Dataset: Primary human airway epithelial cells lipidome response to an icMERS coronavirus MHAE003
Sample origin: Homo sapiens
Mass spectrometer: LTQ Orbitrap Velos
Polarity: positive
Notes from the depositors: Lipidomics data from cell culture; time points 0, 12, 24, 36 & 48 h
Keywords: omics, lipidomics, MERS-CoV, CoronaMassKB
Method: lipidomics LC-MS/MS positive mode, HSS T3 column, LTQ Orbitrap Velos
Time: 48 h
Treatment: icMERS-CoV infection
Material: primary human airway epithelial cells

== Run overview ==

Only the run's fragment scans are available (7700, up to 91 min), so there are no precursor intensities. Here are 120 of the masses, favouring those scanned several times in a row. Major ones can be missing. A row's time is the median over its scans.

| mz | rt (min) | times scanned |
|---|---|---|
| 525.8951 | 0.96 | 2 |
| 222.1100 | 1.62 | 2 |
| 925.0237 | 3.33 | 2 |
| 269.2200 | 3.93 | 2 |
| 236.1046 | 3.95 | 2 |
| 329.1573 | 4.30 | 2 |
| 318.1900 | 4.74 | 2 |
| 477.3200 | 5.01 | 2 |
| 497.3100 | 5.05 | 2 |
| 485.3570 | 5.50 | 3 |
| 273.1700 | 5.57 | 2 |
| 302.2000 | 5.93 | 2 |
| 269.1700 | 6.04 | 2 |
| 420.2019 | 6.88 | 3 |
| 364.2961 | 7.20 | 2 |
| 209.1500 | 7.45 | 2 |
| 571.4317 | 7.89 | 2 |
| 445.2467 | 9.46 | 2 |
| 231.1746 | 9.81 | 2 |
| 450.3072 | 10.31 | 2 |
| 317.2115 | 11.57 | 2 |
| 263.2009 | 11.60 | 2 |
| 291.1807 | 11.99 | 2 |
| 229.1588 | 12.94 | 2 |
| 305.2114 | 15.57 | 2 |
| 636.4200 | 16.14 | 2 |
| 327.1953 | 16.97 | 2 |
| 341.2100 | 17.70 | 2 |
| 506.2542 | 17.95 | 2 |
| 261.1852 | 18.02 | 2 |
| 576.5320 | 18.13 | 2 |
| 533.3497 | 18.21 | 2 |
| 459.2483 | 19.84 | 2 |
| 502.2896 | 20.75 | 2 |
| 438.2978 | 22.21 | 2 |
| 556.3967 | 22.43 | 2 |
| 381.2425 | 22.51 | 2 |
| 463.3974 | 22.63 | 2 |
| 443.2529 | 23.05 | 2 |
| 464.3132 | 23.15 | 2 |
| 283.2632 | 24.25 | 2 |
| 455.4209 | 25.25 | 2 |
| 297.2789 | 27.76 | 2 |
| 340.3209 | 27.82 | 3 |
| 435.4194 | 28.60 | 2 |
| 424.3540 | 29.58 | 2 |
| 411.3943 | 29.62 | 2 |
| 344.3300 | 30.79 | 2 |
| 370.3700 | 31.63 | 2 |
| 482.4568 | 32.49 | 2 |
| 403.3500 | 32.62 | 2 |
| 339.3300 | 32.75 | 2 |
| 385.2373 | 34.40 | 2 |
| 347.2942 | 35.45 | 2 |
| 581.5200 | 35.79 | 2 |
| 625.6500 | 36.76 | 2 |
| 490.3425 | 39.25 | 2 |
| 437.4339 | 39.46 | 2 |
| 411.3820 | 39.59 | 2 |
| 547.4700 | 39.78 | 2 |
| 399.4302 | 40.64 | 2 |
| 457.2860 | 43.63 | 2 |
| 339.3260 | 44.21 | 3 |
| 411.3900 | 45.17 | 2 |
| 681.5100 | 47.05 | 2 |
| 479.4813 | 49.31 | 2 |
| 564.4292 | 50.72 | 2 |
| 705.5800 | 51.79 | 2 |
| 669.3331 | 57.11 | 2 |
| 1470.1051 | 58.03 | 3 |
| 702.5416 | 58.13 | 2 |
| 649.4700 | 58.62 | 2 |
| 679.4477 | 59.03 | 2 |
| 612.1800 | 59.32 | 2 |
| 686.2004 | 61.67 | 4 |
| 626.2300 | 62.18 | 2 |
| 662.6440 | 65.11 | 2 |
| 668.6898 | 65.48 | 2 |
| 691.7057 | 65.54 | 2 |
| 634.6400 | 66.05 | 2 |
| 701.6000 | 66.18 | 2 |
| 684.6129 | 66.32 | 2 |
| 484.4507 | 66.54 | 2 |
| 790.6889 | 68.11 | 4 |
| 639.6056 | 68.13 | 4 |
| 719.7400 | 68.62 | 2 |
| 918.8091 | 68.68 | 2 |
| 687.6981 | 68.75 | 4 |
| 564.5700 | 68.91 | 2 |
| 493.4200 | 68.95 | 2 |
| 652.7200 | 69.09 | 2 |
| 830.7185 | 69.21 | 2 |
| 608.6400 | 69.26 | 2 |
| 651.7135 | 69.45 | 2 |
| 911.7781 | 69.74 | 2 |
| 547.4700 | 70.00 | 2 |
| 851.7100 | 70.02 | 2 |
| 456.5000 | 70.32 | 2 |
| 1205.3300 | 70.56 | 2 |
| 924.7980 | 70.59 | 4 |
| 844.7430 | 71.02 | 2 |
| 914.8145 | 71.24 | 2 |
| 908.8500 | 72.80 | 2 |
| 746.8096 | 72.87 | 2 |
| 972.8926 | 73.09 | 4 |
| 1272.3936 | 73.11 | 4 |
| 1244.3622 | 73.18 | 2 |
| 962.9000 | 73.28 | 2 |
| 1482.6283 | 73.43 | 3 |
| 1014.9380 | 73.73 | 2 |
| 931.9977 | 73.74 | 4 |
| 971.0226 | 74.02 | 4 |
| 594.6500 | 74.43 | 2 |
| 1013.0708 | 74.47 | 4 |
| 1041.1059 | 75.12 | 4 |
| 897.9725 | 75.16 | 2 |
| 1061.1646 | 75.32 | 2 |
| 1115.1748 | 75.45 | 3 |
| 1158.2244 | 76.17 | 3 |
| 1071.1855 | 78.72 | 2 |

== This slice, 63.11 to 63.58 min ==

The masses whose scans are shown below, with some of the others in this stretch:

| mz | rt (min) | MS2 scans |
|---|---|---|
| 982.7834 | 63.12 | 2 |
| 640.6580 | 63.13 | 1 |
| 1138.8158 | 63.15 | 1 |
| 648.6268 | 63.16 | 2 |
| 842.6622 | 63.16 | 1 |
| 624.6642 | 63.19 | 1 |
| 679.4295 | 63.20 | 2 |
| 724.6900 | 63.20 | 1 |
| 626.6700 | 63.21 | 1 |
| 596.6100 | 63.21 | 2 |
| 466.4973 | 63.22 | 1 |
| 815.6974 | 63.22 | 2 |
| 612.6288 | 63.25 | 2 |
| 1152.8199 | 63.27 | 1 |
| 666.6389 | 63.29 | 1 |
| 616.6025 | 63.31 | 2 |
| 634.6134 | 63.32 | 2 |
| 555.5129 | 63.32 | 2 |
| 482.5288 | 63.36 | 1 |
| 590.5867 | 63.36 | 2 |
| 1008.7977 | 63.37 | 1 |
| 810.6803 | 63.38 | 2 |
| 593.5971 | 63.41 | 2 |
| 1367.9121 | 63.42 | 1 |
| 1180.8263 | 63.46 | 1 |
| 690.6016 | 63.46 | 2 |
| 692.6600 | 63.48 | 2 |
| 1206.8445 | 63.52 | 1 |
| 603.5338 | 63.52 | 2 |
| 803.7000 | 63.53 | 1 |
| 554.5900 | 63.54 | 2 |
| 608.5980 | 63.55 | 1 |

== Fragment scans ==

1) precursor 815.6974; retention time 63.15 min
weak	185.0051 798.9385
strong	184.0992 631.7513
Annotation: Tentatively the lipid SM 42:1;O2 (C47H95N2O6P, [M+H]+).
Annotated peaks:
184.0992: C12H12N2+•

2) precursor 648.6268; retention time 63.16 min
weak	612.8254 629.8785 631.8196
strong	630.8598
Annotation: Ion formula C42H82NO3+; adduct and structure open. This scan alone may not settle the call.

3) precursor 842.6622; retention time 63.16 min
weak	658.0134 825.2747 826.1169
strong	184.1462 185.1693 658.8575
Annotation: Ion formula probably C48H93NO8P+.

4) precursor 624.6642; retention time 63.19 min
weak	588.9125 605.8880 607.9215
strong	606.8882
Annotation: Ion formula probably C41H86NO2+. This scan alone may not settle the call.

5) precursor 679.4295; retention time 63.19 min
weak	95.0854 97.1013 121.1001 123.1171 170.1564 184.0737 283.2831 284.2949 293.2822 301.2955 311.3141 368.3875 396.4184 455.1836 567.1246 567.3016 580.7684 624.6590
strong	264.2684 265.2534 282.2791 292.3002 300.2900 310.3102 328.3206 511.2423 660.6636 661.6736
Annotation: Fragments with one fitting formula: 123.1171 C9H15+, 97.1013 C7H13+, 95.0854 C7H11+. No confident formula. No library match.

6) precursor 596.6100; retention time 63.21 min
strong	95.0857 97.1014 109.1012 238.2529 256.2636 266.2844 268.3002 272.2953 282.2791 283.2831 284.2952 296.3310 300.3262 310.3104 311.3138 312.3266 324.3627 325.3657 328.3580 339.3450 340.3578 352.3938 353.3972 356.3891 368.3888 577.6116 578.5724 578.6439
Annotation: Fragments with one fitting formula: 109.1012 C8H13+, 97.1014 C7H13+, 95.0857 C7H11+. No confident formula. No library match.

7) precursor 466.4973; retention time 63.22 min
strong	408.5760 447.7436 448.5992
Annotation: Ion formula probably C31H64NO+. This scan alone may not settle the call.

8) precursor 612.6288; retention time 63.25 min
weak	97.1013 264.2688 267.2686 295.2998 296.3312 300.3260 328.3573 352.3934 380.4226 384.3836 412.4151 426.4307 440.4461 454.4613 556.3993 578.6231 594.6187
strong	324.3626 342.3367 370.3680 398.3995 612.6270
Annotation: Ion formula probably C39H82NO3+.
Annotated peaks:
97.1013: C7H13+
264.2688: C18H34N+
267.2686: C18H35O+
295.2998: C20H39O+
296.3312: C20H42N+
300.3260: C19H42NO+
324.3626: C22H46N+
328.3573: C21H46NO+
342.3367: C21H44NO2+
352.3934: C24H50N+
370.3680: C23H48NO2+
380.4226: C26H54N+
384.3836: C24H50NO2+
398.3995: C25H52NO2+
412.4151: C26H54NO2+
426.4307: C27H56NO2+ (C12H26O lost)
440.4461: C28H58NO2+ (C11H24O lost)
454.4613: C29H60NO2+ (C10H22O lost)
594.6187: C39H80NO2+ (H2O lost)
612.6270: C39H82NO3+ (precursor)

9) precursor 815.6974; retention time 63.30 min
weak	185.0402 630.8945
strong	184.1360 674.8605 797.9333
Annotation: Ion formula probably C47H96N2O6P+. This scan alone may not settle the call.

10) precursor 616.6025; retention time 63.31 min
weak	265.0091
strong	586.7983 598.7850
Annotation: Ion formula C41H78NO2+; adduct and structure open. This scan alone may not settle the call. Some main peaks are unassigned, so the spectrum may be mixed.

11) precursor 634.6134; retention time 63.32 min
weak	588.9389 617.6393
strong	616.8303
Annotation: Ion formula C41H80NO3+; adduct and structure open. This scan alone may not settle the call.

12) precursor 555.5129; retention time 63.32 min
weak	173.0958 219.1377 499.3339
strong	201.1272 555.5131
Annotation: Candidate ion formulas, none certain: C38H67O2+, score 0.89. Assuming C38H67O2+: assigned ions: 219.1377 C14H19O2+, 201.1272 C14H17O+, 173.0958 C12H13O+. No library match.

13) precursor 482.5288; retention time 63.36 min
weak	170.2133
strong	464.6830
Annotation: Ion formula C32H68NO+; adduct and structure open. This scan alone may not settle the call.

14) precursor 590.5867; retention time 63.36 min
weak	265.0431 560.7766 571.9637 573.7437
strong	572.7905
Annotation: Ion formula C39H76NO2+; adduct and structure open. This scan alone may not settle the call. Some main peaks are unassigned, so the spectrum may be mixed.

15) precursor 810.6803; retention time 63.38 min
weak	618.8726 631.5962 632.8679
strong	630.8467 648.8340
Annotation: Ion formula C48H92NO8+; adduct and structure open. This scan alone may not settle the call. Some main peaks are unassigned, so the spectrum may be mixed.

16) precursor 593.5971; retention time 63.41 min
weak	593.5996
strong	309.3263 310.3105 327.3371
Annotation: [M+H]+ of C38H76N2O2; probably CCCCCCCCCCCCCCCCCC(=O)NCCNC(=O)CCCCCCCCCCCCCCCCC or a near isomer. Likely class: Fatty Acyls.
Annotated peaks:
309.3263: C20H41N2+
310.3105: C20H40NO+
327.3371: C20H43N2O+
593.5996: C38H77N2O2+ (precursor)

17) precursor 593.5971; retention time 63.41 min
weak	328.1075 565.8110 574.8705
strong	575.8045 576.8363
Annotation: Ion formula C38H77N2O2+; adduct and structure open. This scan alone may not settle the call. Some main peaks are unassigned, so the spectrum may be mixed.

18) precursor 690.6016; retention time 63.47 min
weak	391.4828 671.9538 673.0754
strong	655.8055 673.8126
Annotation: Ion formula C43H80NO5+; adduct and structure open. This scan alone may not settle the call. Some main peaks are unassigned, so the spectrum may be mixed.

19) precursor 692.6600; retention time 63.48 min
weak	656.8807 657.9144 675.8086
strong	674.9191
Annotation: Reads as inorganic or metal-containing ion. This scan alone may not settle the call.

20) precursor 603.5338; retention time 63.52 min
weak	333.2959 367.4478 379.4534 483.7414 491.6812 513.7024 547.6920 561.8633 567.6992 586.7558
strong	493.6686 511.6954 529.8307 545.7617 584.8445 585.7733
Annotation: Ion formula probably C39H71O4+. Some main peaks are unassigned, so the spectrum may be mixed.

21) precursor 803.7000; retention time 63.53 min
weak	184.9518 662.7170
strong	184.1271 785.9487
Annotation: Ion formula probably C46H96N2O6P+. This scan alone may not settle the call. Some main peaks are unassigned, so the spectrum may be mixed.

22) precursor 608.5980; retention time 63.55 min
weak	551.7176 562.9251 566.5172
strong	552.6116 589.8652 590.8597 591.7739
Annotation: Ion formula probably C39H78NO3+. This scan alone may not settle the call.

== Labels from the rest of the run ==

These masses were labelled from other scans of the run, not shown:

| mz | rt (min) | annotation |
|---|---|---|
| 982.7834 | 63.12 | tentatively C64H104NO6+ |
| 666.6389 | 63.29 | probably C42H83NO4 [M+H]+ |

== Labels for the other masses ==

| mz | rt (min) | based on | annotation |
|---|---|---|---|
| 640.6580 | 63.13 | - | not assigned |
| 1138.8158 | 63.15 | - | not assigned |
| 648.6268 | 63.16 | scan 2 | probably C42H82NO3+ |
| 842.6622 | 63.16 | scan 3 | tentatively C48H93NO8P+ |
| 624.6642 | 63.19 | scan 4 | tentatively C41H86NO2+ |
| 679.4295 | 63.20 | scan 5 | not assigned |
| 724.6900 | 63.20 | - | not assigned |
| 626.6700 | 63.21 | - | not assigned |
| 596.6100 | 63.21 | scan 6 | not assigned |
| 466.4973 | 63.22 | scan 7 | tentatively C31H64NO+ |
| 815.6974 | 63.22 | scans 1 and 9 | tentatively SM 42:1;O2, C47H95N2O6P [M+H]+ |
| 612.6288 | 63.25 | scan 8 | tentatively C39H82NO3+ |
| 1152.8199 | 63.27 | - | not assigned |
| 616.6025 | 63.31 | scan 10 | probably C41H78NO2+ (the spectrum may be mixed) |
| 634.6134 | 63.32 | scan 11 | probably C41H80NO3+ |
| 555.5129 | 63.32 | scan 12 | not assigned |
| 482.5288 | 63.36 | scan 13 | probably C32H68NO+ |
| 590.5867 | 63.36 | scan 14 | probably C39H76NO2+ (the spectrum may be mixed) |
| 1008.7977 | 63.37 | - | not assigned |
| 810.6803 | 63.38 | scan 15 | probably C48H92NO8+ (the spectrum may be mixed) |
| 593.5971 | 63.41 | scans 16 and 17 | likely CCCCCCCCCCCCCCCCCC(=O)NCCNC(=O)CCCCCCCCCCCCCCCCC or an isomer, C38H76N2O2 [M+H]+, usually a lab contaminant |
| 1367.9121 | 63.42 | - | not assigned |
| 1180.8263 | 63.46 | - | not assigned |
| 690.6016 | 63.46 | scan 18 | probably C43H80NO5+ (the spectrum may be mixed) |
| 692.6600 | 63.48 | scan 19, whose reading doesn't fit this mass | not assigned |
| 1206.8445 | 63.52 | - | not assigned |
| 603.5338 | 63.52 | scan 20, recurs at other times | tentatively C39H71O4+ (the spectrum may be mixed) (perhaps background, or a peak's tail) |
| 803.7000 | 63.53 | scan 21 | tentatively C46H96N2O6P+ (the spectrum may be mixed) |
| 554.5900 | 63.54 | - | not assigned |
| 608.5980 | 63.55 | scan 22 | tentatively C39H78NO3+ |